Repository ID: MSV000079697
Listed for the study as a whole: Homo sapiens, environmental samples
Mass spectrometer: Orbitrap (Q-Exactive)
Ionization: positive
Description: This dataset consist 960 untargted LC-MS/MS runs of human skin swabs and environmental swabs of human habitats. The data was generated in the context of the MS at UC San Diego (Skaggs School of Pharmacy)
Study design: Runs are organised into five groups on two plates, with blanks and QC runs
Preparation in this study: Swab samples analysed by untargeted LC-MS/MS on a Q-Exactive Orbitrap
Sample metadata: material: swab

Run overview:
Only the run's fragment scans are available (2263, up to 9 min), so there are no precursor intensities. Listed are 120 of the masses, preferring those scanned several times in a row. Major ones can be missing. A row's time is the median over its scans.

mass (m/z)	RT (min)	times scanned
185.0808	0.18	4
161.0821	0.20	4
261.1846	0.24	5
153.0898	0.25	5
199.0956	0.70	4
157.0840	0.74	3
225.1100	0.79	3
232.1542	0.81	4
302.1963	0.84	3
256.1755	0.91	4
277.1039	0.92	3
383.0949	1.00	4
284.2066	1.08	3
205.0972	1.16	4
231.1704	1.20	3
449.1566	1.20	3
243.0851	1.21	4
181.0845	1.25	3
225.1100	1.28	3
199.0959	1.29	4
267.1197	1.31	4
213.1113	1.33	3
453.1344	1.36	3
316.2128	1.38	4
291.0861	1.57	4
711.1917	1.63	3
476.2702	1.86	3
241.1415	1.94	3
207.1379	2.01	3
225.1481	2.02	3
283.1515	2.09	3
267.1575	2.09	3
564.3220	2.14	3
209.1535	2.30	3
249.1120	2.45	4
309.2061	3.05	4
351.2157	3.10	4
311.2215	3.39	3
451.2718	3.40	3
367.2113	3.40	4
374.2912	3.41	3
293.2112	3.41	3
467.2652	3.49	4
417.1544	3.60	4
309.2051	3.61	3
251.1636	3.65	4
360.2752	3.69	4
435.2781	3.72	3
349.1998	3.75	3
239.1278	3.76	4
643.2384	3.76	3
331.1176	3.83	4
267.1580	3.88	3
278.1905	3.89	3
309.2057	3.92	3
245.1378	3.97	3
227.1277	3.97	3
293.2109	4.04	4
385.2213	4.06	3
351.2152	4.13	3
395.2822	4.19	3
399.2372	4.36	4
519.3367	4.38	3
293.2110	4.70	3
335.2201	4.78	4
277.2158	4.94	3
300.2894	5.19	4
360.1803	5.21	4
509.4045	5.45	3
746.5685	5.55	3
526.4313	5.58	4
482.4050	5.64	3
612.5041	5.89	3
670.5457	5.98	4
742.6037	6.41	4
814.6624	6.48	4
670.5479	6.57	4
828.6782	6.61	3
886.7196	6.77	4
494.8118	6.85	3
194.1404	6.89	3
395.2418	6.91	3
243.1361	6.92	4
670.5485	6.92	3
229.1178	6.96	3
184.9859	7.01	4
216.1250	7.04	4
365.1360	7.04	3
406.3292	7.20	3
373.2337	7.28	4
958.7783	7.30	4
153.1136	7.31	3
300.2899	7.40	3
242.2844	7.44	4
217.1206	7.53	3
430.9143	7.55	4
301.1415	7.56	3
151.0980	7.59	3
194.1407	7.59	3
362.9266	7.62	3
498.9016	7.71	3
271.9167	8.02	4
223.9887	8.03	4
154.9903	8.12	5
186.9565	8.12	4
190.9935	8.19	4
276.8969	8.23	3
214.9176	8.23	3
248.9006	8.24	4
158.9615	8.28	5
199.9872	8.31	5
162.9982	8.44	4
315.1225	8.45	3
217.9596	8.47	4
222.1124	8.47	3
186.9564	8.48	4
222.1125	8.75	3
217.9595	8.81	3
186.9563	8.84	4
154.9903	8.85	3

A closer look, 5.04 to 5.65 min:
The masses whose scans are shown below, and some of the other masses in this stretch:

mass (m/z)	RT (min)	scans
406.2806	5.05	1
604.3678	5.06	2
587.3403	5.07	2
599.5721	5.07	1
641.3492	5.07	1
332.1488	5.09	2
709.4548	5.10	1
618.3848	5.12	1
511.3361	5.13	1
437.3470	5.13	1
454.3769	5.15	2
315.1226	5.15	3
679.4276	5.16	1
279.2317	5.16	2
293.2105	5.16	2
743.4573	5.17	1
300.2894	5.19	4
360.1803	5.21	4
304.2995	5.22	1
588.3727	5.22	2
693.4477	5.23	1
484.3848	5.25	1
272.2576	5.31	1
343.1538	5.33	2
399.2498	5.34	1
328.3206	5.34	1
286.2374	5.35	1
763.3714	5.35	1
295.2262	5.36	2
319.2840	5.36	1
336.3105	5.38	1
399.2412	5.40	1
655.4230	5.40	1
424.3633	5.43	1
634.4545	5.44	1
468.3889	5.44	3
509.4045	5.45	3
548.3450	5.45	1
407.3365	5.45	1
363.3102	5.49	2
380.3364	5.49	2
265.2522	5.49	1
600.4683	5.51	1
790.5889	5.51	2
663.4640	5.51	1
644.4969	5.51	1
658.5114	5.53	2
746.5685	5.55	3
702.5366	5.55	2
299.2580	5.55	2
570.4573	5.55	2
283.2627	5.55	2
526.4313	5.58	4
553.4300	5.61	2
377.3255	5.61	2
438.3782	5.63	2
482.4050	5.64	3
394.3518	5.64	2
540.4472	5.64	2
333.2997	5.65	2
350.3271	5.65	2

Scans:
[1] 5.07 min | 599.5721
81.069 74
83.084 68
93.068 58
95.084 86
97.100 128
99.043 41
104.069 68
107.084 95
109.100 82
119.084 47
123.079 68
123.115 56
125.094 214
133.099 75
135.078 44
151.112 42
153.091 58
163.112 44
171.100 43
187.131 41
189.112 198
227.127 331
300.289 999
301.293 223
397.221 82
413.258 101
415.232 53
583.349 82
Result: Best ion formula, uncertain: C36H75N2O4+. Estimated probability 0.84.
Peak assignments: 151.112 C10H15O+ | 153.091 C9H13O2+ | 163.112 C11H15O+ | 189.112 C9H17O4+ | 227.127 C12H19O4+ | 300.289 C18H38NO2+

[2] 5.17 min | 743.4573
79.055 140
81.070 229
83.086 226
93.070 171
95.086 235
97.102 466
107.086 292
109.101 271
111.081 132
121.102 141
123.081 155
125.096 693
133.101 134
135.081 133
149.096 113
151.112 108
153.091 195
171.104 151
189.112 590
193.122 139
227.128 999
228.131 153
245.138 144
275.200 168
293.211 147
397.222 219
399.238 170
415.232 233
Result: Ion C39H67O13+, likely [M+H]+ of C39H66O13; structure open. Another ion of the same compound would help confirm this. Estimated probability 0.74.
Peak assignments: 79.055 C6H7+ | 81.070 C6H9+ | 83.086 C6H11+ | 93.070 C7H9+ | 95.086 C7H11+ | 97.102 C7H13+ | 107.086 C8H11+ | 109.101 C8H13+ | 111.081 C7H11O+ | 121.102 C9H13+ | 123.081 C8H11O+ | 125.096 C8H13O+ | 133.101 C10H13+ | 135.081 C9H11O+ | 149.096 C10H13O+ | 151.112 C10H15O+ | 153.091 C9H13O2+ | 189.112 C9H17O4+ | 193.122 C12H17O2+ | 227.128 C12H19O4+ | 245.138 C12H21O5+ | 275.200 C18H27O2+ | 293.211 C18H29O3+ | 397.222 C21H33O7+ | 399.238 C21H35O7+ | 415.232 C21H35O8+

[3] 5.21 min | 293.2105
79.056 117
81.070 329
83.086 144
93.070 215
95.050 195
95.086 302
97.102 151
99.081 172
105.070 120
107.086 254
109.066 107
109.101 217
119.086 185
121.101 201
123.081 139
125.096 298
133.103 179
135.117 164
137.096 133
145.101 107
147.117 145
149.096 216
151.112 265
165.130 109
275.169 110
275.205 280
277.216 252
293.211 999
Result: Ion formula C18H29O3+; adduct and structure open. Estimated probability 1.00. Likely class: Fatty Acyls.
Peak assignments: 81.070 C6H9+ | 83.086 C6H11+ | 93.070 C7H9+ | 95.050 C6H7O+ | 95.086 C7H11+ | 97.102 C7H13+ | 99.081 C6H11O+ | 105.070 C8H9+ | 107.086 C8H11+ | 109.101 C8H13+ | 119.086 C9H11+ | 121.101 C9H13+ | 123.081 C8H11O+ | 125.096 C8H13O+ | 135.117 C10H15+ | 137.096 C9H13O+ | 145.101 C11H13+ | 147.117 C11H15+ | 149.096 C10H13O+ | 151.112 C10H15O+ | 293.211 C18H29O3+ precursor

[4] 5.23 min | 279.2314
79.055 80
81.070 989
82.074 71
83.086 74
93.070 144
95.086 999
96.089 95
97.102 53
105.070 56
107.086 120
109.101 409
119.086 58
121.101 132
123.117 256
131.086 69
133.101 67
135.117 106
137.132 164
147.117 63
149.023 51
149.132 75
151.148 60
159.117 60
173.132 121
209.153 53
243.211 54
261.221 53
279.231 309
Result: [M+H]+ of FA 18:3, C18H30O2; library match, given at the level the spectrum supports.
Peak assignments: 79.055 C6H7+ | 81.070 C6H9+ | 83.086 C6H11+ | 93.070 C7H9+ | 95.086 C7H11+ | 97.102 C7H13+ | 105.070 C8H9+ | 107.086 C8H11+ | 109.101 C8H13+ | 119.086 C9H11+ | 121.101 C9H13+ | 123.117 C9H15+ | 131.086 C10H11+ | 133.101 C10H13+ | 135.117 C10H15+ | 137.132 C10H17+ | 147.117 C11H15+ | 149.132 C11H17+ | 151.148 C11H19+ | 209.153 C13H21O2+ (loss of C5H10) | 243.211 C18H27+ (loss of 2 H2O) | 261.221 C18H29O+ (loss of H2O) | 279.231 C18H31O2+ precursor

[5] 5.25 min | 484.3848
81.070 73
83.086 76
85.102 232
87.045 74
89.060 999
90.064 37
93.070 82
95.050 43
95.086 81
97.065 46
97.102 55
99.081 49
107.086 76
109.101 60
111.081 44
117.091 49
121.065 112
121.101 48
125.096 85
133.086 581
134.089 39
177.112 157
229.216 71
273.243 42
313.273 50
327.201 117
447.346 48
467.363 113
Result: Ion C24H54NO8+, likely [M+NH4]+ of C24H50O8; structure open. Estimated probability 0.97. Likely class: Organooxygen compounds.
Ranked candidates for C24H50O8 [M+NH4]+: CCCCCCCCCCOCCOCCOCCOCCOCCOCCOCCO (0.50) | other (0.50)
Peak assignments: 81.070 C6H9+ | 83.086 C6H11+ | 85.102 C6H13+ | 87.045 C4H7O2+ | 89.060 C4H9O2+ | 93.070 C7H9+ | 95.050 C6H7O+ | 95.086 C7H11+ | 97.065 C6H9O+ | 97.102 C7H13+ | 99.081 C6H11O+ | 107.086 C8H11+ | 109.101 C8H13+ | 111.081 C7H11O+ | 117.091 C6H13O2+ | 121.065 C8H9O+ | 121.101 C9H13+ | 125.096 C8H13O+ | 133.086 C6H13O3+ | 177.112 C8H17O4+ | 229.216 C14H29O2+ | 327.201 C14H31O8+

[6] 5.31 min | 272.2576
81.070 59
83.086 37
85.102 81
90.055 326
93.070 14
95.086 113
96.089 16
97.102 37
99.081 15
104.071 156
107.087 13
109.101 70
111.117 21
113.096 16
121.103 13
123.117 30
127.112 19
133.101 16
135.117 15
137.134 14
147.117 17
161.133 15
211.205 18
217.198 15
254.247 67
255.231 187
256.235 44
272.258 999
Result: Ion formula C16H34NO2+; adduct and structure open. Estimated probability 1.00.
Peak assignments: 81.070 C6H9+ | 83.086 C6H11+ | 85.102 C6H13+ | 90.055 C3H8NO2+ | 93.070 C7H9+ | 95.086 C7H11+ | 97.102 C7H13+ | 99.081 C6H11O+ | 104.071 C4H10NO2+ | 109.101 C8H13+ | 111.117 C8H15+ | 113.096 C7H13O+ | 123.117 C9H15+ | 127.112 C8H15O+ | 133.101 C10H13+ | 135.117 C10H15+ | 147.117 C11H15+ | 211.205 C14H27O+ (loss of C2H7NO) | 254.247 C16H32NO+ (loss of H2O) | 255.231 C16H31O2+ (loss of NH3) | 272.258 C16H34NO2+ precursor

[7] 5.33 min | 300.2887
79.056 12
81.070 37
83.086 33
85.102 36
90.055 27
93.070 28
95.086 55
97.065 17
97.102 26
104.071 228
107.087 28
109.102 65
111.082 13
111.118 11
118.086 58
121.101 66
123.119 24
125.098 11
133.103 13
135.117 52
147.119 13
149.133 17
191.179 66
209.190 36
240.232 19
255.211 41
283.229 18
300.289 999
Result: Ion formula C18H38NO2+; adduct and structure open. Another ion of the same compound would help confirm this. Estimated probability 0.90.
Peak assignments: 81.070 C6H9+ | 83.086 C6H11+ | 85.102 C6H13+ | 90.055 C3H8NO2+ | 93.070 C7H9+ | 95.086 C7H11+ | 97.065 C6H9O+ | 97.102 C7H13+ | 104.071 C4H10NO2+ | 109.102 C8H13+ | 118.086 C5H12NO2+ | 121.101 C9H13+ | 135.117 C10H15+ | 149.133 C11H17+ | 240.232 C15H30NO+ (loss of C3H8O) | 300.289 C18H38NO2+ precursor

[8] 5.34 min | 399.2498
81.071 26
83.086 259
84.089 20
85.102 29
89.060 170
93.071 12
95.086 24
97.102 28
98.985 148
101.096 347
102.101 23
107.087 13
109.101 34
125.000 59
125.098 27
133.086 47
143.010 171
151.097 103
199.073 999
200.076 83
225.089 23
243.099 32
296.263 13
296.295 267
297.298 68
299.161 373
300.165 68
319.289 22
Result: Formula C18H39O7P, ion [M+H]+. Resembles Tri(butoxyethyl)phosphate (CCCCOCCOP(=O)(OCCOCCCC)OCCOCCCC) but not peak for peak; possibly an isomer.
Peak assignments: 83.086 C6H11+ | 98.985 H4O4P+ | 101.096 C6H13O+ | 125.000 C2H6O4P+ | 143.010 C2H8O5P+ | 199.073 C6H16O5P+ | 225.089 C8H18O5P+ | 243.099 C8H20O6P+ | 299.161 C12H28O6P+

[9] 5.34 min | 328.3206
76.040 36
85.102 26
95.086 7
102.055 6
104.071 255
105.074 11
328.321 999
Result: Ion formula C20H42NO2+; adduct and structure open. Estimated probability 0.99.
Ranked candidates for C20H41NO2 [M+H]+: carboxymethyl-hexadecyl-dimethylazanium, CCCCCCCCCCCCCCCC[N+](C)(C)CC(=O)[O-] (0.43) | other (0.57)
Peak assignments: 76.040 C2H6NO2+ | 85.102 C6H13+ | 104.071 C4H10NO2+ | 328.321 C20H42NO2+ precursor

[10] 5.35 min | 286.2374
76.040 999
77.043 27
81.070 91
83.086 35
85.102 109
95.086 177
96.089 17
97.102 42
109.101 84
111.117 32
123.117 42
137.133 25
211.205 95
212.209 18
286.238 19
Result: Formula C16H31NO3, ion [M+H]+. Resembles Gly-C14:0 (C(CCCCCCCCC)CCCC(=O)NCC(=O)O) but not peak for peak; possibly an isomer. Chain isomers are possible.
Peak assignments: 76.040 C2H6NO2+ | 81.070 C6H9+ | 85.102 C6H13+ | 95.086 C7H11+ | 97.102 C7H13+ | 109.101 C8H13+ | 123.117 C9H15+ | 137.133 C10H17+ | 211.205 C14H27O+ (loss of C2H5NO2) | 286.238 C16H32NO3+ precursor

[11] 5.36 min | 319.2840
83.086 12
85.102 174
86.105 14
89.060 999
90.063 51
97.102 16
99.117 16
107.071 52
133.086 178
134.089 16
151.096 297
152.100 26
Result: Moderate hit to Triethylene Glycol Monododecyl Ether, CCCCCCCCCCCCOCCOCCOCCO; C18H38O4 as [M+H]+. The formula is firmer than the structure. The spectrum does not place double bonds or branches.
Peak assignments: 85.102 C6H13+ | 97.102 C7H13+ | 99.117 C7H15+ | 107.071 C4H11O3+ | 151.096 C6H15O4+

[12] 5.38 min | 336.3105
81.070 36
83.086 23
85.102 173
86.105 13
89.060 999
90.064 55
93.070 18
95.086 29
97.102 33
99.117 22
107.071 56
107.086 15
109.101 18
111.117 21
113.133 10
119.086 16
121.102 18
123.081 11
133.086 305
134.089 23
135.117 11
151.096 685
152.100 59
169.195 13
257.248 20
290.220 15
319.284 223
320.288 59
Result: Elutes with scan 11, and together they fit one molecule, C18H38O4, as [M+H]+ there and [M+NH4]+ here. Likely Triethylene Glycol Monododecyl Ether, CCCCCCCCCCCCOCCOCCOCCO or a close isomer (C18H38O4, [M+NH4]+). Estimated probability 0.71. Likely class: Organooxygen compounds.
Peak assignments: 85.102 C6H13+ | 107.071 C4H11O3+ | 151.096 C6H15O4+ | 319.284 C18H39O4+ (loss of NH3)

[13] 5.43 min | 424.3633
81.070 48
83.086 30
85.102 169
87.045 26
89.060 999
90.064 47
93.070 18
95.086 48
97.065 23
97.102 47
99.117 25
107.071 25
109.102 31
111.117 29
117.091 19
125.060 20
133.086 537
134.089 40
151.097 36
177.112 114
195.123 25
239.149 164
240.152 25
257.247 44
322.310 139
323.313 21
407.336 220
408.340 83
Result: Likely Laureth-5, CCCCCCCCCCCCOCCOCCOCCOCCOCCO or a close isomer (C22H46O6, [M+NH4]+). Estimated probability 0.72. Likely class: Organooxygen compounds.
Peak assignments: 81.070 C6H9+ | 85.102 C6H13+ | 95.086 C7H11+ | 97.102 C7H13+ | 239.149 C10H23O6+ | 322.310 C21H40NO+ | 407.336 C22H47O6+ (loss of NH3)

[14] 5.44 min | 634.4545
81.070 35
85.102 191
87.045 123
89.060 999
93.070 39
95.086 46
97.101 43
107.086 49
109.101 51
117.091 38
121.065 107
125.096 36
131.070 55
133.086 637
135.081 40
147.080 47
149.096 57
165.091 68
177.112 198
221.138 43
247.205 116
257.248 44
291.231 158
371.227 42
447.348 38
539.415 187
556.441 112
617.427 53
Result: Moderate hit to Nonoxynol-9, CCCCCCCCCc1ccc(OCCOCCOCCOCCOCCOCCOCCOCCOCCO)cc1; C33H60O10 as [M+NH4]+. The formula is firmer than the structure.
Peak assignments: 85.102 C6H13+ | 87.045 C4H7O2+ | 89.060 C4H9O2+ | 93.070 C7H9+ | 121.065 C8H9O+ | 131.070 C6H11O3+ | 133.086 C6H13O3+ | 135.081 C9H11O+ | 147.080 C10H11O+ | 149.096 C10H13O+ | 165.091 C10H13O2+ | 177.112 C8H17O4+ | 221.138 C10H21O5+ | 247.205 C17H27O+ | 291.231 C19H31O2+ | 617.427 C33H61O10+ (loss of NH3)

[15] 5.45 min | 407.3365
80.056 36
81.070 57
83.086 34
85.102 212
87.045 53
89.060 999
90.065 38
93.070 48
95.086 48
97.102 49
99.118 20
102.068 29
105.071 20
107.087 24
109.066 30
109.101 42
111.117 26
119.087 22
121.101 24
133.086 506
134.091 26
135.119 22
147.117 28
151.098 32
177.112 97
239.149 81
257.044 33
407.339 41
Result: Comes out with scan 13, and the two masses fit one molecule, C22H46O6, as [M+NH4]+ there and [M+H]+ here. C22H46O6, [M+H]+: Laureth-5 or an isomer (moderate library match). CCCCCCCCCCCCOCCOCCOCCOCCOCCO Branching and double-bond position are not determined by this spectrum.
Peak assignments: 83.086 C6H11+ | 85.102 C6H13+ | 87.045 C4H7O2+ | 97.102 C7H13+ | 111.117 C8H15+ | 239.149 C10H23O6+ | 407.339 C22H47O6+ precursor

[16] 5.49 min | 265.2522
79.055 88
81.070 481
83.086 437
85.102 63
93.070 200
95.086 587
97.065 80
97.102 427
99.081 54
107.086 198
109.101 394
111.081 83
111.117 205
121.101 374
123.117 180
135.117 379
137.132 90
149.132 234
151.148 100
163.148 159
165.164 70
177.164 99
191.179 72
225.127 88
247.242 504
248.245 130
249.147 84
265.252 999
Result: Ion formula C18H33O+; adduct and structure open. Estimated probability 1.00.
Peak assignments: 79.055 C6H7+ | 81.070 C6H9+ | 83.086 C6H11+ | 85.102 C6H13+ | 93.070 C7H9+ | 95.086 C7H11+ | 97.065 C6H9O+ | 97.102 C7H13+ | 99.081 C6H11O+ | 107.086 C8H11+ | 109.101 C8H13+ | 111.081 C7H11O+ | 111.117 C8H15+ | 121.101 C9H13+ | 123.117 C9H15+ | 135.117 C10H15+ | 137.132 C10H17+ | 149.132 C11H17+ | 151.148 C11H19+ | 163.148 C12H19+ | 165.164 C12H21+ | 177.164 C13H21+ (loss of C5H12O) | 191.179 C14H23+ (loss of C4H10O) | 247.242 C18H31+ (loss of H2O) | 265.252 C18H33O+ precursor

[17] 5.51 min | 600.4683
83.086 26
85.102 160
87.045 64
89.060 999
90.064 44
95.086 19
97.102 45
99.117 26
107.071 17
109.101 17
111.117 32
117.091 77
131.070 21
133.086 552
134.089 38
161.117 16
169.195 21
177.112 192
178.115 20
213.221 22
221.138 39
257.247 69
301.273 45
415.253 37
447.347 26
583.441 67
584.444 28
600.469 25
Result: Ion formula C30H66NO10+; adduct and structure open. Estimated probability 1.00.
Peak assignments: 85.102 C6H13+ | 87.045 C4H7O2+ | 89.060 C4H9O2+ | 97.102 C7H13+ | 117.091 C6H13O2+ | 133.086 C6H13O3+ | 177.112 C8H17O4+ | 257.247 C16H33O2+ | 301.273 C18H37O3+ | 583.441 C30H63O10+ (loss of NH3) | 600.469 C30H66NO10+ precursor

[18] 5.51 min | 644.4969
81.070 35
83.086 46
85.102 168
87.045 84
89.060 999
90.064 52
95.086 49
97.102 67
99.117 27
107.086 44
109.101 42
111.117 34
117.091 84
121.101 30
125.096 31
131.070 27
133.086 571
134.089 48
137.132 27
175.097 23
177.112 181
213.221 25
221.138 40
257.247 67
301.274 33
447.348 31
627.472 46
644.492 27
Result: Ion formula C32H70NO11+; adduct and structure open. Estimated probability 0.99. Likely class: Organooxygen compounds.
Peak assignments: 83.086 C6H11+ | 85.102 C6H13+ | 87.045 C4H7O2+ | 89.060 C4H9O2+ | 95.086 C7H11+ | 97.102 C7H13+ | 107.086 C8H11+ | 109.101 C8H13+ | 117.091 C6H13O2+ | 133.086 C6H13O3+ | 177.112 C8H17O4+ | 257.247 C16H33O2+ | 644.492 C32H70NO11+ precursor

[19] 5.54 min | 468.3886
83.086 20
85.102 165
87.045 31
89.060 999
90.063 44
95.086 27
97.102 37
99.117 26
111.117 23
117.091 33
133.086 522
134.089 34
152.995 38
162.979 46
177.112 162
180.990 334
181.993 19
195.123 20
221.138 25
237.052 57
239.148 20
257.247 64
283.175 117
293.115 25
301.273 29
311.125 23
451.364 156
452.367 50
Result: Ion C24H54NO7+, likely [M+NH4]+ of C24H50O7; structure open. Estimated probability 0.94.
Ranked candidates for C24H50O7 [M+NH4]+: Hexaethylene glycol monododecyl ether, CCCCCCCCCCCCOCCOCCOCCOCCOCCOCCO (0.44) | other (0.56)
Peak assignments: 85.102 C6H13+ | 257.247 C16H33O2+ | 283.175 C12H27O7+ | 451.364 C24H51O7+ (loss of NH3)

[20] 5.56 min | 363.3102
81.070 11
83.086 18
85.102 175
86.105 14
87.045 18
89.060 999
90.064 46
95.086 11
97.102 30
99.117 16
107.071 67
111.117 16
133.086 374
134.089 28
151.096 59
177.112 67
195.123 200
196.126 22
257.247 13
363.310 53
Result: Ion formula C20H43O5+; adduct and structure open. Estimated probability 1.00.
Peak assignments: 85.102 C6H13+ | 107.071 C4H11O3+ | 151.096 C6H15O4+ | 195.123 C8H19O5+ | 363.310 C20H43O5+ precursor

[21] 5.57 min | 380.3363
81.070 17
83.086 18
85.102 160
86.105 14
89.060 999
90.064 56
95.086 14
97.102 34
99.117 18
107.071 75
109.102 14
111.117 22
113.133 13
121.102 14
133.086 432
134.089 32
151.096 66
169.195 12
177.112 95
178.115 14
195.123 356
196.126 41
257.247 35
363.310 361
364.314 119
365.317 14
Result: Likely 3,6,9,12-Tetraoxatetracosan-1-ol, CCCCCCCCCCCCOCCOCCOCCOCCO or a close isomer (C20H42O5, [M+NH4]+). Estimated probability 0.82.
Peak assignments: 85.102 C6H13+ | 107.071 C4H11O3+ | 151.096 C6H15O4+ | 195.123 C8H19O5+ | 363.310 C20H43O5+ (loss of NH3)

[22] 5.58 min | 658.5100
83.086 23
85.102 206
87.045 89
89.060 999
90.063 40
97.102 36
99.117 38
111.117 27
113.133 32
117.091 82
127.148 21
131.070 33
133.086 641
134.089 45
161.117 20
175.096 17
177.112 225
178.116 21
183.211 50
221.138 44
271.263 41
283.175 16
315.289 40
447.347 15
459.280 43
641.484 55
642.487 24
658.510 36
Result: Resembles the [M+NH4]+ spectrum of Polidocanol (CCCCCCCCCCCCOCCOCCOCCOCCOCCOCCOCCOCCOCCO, m/z 600.4681); the precursor differs by +C3H6O. So [M+NH4]+ of C33H68O11. The link is tentative.
Peak assignments: 83.086 C6H11+ | 85.102 C6H13+ | 87.045 C4H7O2+ | 89.060 C4H9O2+ | 97.102 C7H13+ | 99.117 C7H15+ | 111.117 C8H15+ | 113.133 C8H17+ | 117.091 C6H13O2+ | 127.148 C9H19+ | 131.070 C6H11O3+ | 133.086 C6H13O3+ | 161.117 C8H17O3+ | 175.096 C8H15O4+ | 177.112 C8H17O4+ | 221.138 C10H21O5+ | 271.263 C17H35O2+ | 283.175 C12H27O7+ | 315.289 C19H39O3+ | 641.484 C33H69O11+ (loss of NH3) | 658.510 C33H72NO11+ precursor

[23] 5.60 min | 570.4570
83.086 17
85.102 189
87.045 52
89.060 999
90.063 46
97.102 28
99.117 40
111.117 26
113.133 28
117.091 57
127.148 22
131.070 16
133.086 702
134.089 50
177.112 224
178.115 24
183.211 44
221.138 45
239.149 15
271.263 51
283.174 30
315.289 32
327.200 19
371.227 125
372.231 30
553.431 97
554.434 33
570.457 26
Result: Level 3: related to the [M+NH4]+ ion of Polidocanol, CCCCCCCCCCCCOCCOCCOCCOCCOCCOCCOCCOCCOCCO, with -CH2O (-30.0106 Da). So [M+NH4]+ of C29H60O9. The scaffold is a hypothesis.
Peak assignments: 83.086 C6H11+ | 85.102 C6H13+ | 87.045 C4H7O2+ | 89.060 C4H9O2+ | 97.102 C7H13+ | 99.117 C7H15+ | 111.117 C8H15+ | 113.133 C8H17+ | 117.091 C6H13O2+ | 127.148 C9H19+ | 131.070 C6H11O3+ | 133.086 C6H13O3+ | 177.112 C8H17O4+ | 183.211 C13H27+ | 221.138 C10H21O5+ | 239.149 C10H23O6+ | 271.263 C17H35O2+ | 283.174 C12H27O7+ | 371.227 C16H35O9+ | 553.431 C29H61O9+ (loss of NH3) | 570.457 C29H64NO9+ precursor

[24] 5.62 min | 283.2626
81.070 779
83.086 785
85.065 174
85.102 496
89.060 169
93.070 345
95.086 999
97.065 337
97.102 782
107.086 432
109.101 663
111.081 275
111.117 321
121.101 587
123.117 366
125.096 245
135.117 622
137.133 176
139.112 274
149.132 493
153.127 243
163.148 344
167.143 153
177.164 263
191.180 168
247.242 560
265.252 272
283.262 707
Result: C18H34O2, [M+H]+: FA 18:1 or an isomer (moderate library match).
Peak assignments: 81.070 C6H9+ | 83.086 C6H11+ | 85.065 C5H9O+ | 85.102 C6H13+ | 93.070 C7H9+ | 95.086 C7H11+ | 97.065 C6H9O+ | 97.102 C7H13+ | 107.086 C8H11+ | 109.101 C8H13+ | 111.081 C7H11O+ | 111.117 C8H15+ | 121.101 C9H13+ | 123.117 C9H15+ | 125.096 C8H13O+ | 135.117 C10H15+ | 137.133 C10H17+ | 139.112 C9H15O+ | 149.132 C11H17+ | 167.143 C11H19O+ | 247.242 C18H31+ (loss of 2 H2O) | 265.252 C18H33O+ (loss of H2O) | 283.262 C18H35O2+ precursor

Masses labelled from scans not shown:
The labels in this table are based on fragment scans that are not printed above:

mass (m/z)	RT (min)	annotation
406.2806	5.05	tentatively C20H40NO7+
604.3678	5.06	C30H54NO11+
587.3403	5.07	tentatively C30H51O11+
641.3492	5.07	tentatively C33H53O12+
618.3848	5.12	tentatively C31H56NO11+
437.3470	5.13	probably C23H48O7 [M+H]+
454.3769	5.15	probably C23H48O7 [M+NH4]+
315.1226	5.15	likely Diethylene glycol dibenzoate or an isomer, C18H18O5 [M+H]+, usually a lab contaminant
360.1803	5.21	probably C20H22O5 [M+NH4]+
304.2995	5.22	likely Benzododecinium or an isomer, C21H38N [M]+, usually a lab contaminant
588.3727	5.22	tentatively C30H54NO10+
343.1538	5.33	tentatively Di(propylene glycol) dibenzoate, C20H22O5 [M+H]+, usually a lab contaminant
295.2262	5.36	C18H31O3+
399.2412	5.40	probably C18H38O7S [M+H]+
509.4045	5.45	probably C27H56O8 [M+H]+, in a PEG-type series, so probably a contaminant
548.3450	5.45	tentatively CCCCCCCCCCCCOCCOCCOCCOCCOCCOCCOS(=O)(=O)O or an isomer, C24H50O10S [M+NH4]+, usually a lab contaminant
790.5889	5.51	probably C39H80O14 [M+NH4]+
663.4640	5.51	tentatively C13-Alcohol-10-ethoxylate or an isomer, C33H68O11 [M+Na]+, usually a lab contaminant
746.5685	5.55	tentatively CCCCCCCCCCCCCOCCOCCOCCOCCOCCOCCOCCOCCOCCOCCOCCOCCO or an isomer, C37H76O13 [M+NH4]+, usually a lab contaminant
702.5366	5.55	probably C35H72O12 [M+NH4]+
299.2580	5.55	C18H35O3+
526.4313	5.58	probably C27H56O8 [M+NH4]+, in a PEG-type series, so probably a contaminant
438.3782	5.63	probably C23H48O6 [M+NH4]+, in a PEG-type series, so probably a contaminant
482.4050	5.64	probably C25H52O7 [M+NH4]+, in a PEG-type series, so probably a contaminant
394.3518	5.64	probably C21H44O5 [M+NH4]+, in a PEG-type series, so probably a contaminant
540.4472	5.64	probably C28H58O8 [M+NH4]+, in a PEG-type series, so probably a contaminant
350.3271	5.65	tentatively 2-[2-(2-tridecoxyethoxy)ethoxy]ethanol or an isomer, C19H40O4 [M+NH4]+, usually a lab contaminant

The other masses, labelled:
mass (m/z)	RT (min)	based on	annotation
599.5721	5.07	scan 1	tentatively C36H75N2O4+
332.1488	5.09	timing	probably [M+NH4]+ of the molecule that gives 315.1226 (likely Diethylene glycol dibenzoate or an isomer), usually a lab contaminant
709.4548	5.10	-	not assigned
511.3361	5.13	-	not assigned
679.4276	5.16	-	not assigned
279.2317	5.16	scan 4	putatively FA 18:3, C18H30O2 [M+H]+
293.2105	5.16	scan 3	C18H29O3+
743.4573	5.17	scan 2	probably C39H66O13 [M+H]+
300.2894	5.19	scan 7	probably C18H38NO2+
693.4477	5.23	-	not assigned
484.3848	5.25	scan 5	probably C24H50O8 [M+NH4]+
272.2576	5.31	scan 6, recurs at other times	C16H34NO2+ (perhaps background, or a peak's tail)
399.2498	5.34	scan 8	tentatively Tri(butoxyethyl)phosphate or an isomer, C18H39O7P [M+H]+, usually a lab contaminant
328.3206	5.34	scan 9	C20H42NO2+
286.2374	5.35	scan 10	tentatively Gly-C14:0 or an isomer, C16H31NO3 [M+H]+
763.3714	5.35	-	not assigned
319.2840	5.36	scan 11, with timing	probably [M+H]+ of the molecule that gives 336.3105 (likely Triethylene Glycol Monododecyl Ether or an isomer), usually a lab contaminant
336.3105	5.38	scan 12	likely Triethylene Glycol Monododecyl Ether or an isomer, C18H38O4 [M+NH4]+, usually a lab contaminant
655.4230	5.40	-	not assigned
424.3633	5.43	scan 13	likely Laureth-5 or an isomer, C22H46O6 [M+NH4]+, usually a lab contaminant
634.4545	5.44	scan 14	tentatively Nonoxynol-9 or an isomer, C33H60O10 [M+NH4]+, usually a lab contaminant
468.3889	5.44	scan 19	probably C24H50O7 [M+NH4]+, in a PEG-type series, so probably a contaminant
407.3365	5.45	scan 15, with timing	probably [M+H]+ of the molecule that gives 424.3633 (likely Laureth-5 or an isomer), usually a lab contaminant
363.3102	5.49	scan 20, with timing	probably [M+H]+ of the molecule that gives 380.3364 (likely 3,6,9,12-Tetraoxatetracosan-1-ol or an isomer), usually a lab contaminant
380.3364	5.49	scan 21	likely 3,6,9,12-Tetraoxatetracosan-1-ol or an isomer, C20H42O5 [M+NH4]+, usually a lab contaminant
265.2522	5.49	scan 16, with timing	probably [M+H-H2O]+ of the molecule that gives 283.2627 (tentatively FA 18:1 or an isomer)
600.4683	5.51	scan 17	C30H66NO10+
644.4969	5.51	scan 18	C32H70NO11+
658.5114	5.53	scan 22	probably C33H68O11 [M+NH4]+
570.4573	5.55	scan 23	probably C29H60O9 [M+NH4]+, in a PEG-type series, so probably a contaminant
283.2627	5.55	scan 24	tentatively FA 18:1 or an isomer, C18H34O2 [M+H]+
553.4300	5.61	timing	probably [M+H]+ of the molecule that gives 570.4573 (C29H60O9), in a PEG-type series, so probably a contaminant
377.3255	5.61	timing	probably [M+H]+ of the molecule that gives 394.3518 (C21H44O5), in a PEG-type series, so probably a contaminant
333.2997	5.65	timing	probably [M+H]+ of the molecule that gives 350.3271 (tentatively 2-[2-(2-tridecoxyethoxy)ethoxy]ethanol or an isomer), usually a lab contaminant

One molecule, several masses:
- At 5.15 min, 2 masses probably come from one molecule, likely Diethylene glycol dibenzoate or an isomer (C18H18O5), usually a lab contaminant: 315.1226 [M+H]+ and 332.1488 [M+NH4]+.
- At 5.38 min, 2 masses probably come from one molecule, likely Triethylene Glycol Monododecyl Ether or an isomer (C18H38O4), usually a lab contaminant: 336.3105 [M+NH4]+ and 319.2840 [M+H]+.
- At 5.43 min, 2 masses probably come from one molecule, likely Laureth-5 or an isomer (C22H46O6), usually a lab contaminant: 424.3633 [M+NH4]+ and 407.3365 [M+H]+.
- At 5.49 min, 2 masses probably come from one molecule, likely 3,6,9,12-Tetraoxatetracosan-1-ol or an isomer (C20H42O5), usually a lab contaminant: 380.3364 [M+NH4]+ and 363.3102 [M+H]+.
- At 5.55 min, 2 masses probably come from one molecule, C29H60O9, in a PEG-type series, so probably a contaminant: 570.4573 [M+NH4]+ and 553.4300 [M+H]+.
- At 5.55 min, 2 masses probably come from one molecule, tentatively FA 18:1 or an isomer (C18H34O2): 283.2627 [M+H]+ and 265.2522 [M+H-H2O]+.
- At 5.64 min, 2 masses probably come from one molecule, C21H44O5, in a PEG-type series, so probably a contaminant: 394.3518 [M+NH4]+ and 377.3255 [M+H]+.
- At 5.65 min, 2 masses probably come from one molecule, tentatively 2-[2-(2-tridecoxyethoxy)ethoxy]ethanol or an isomer (C19H40O4), usually a lab contaminant: 350.3271 [M+NH4]+ and 333.2997 [M+H]+.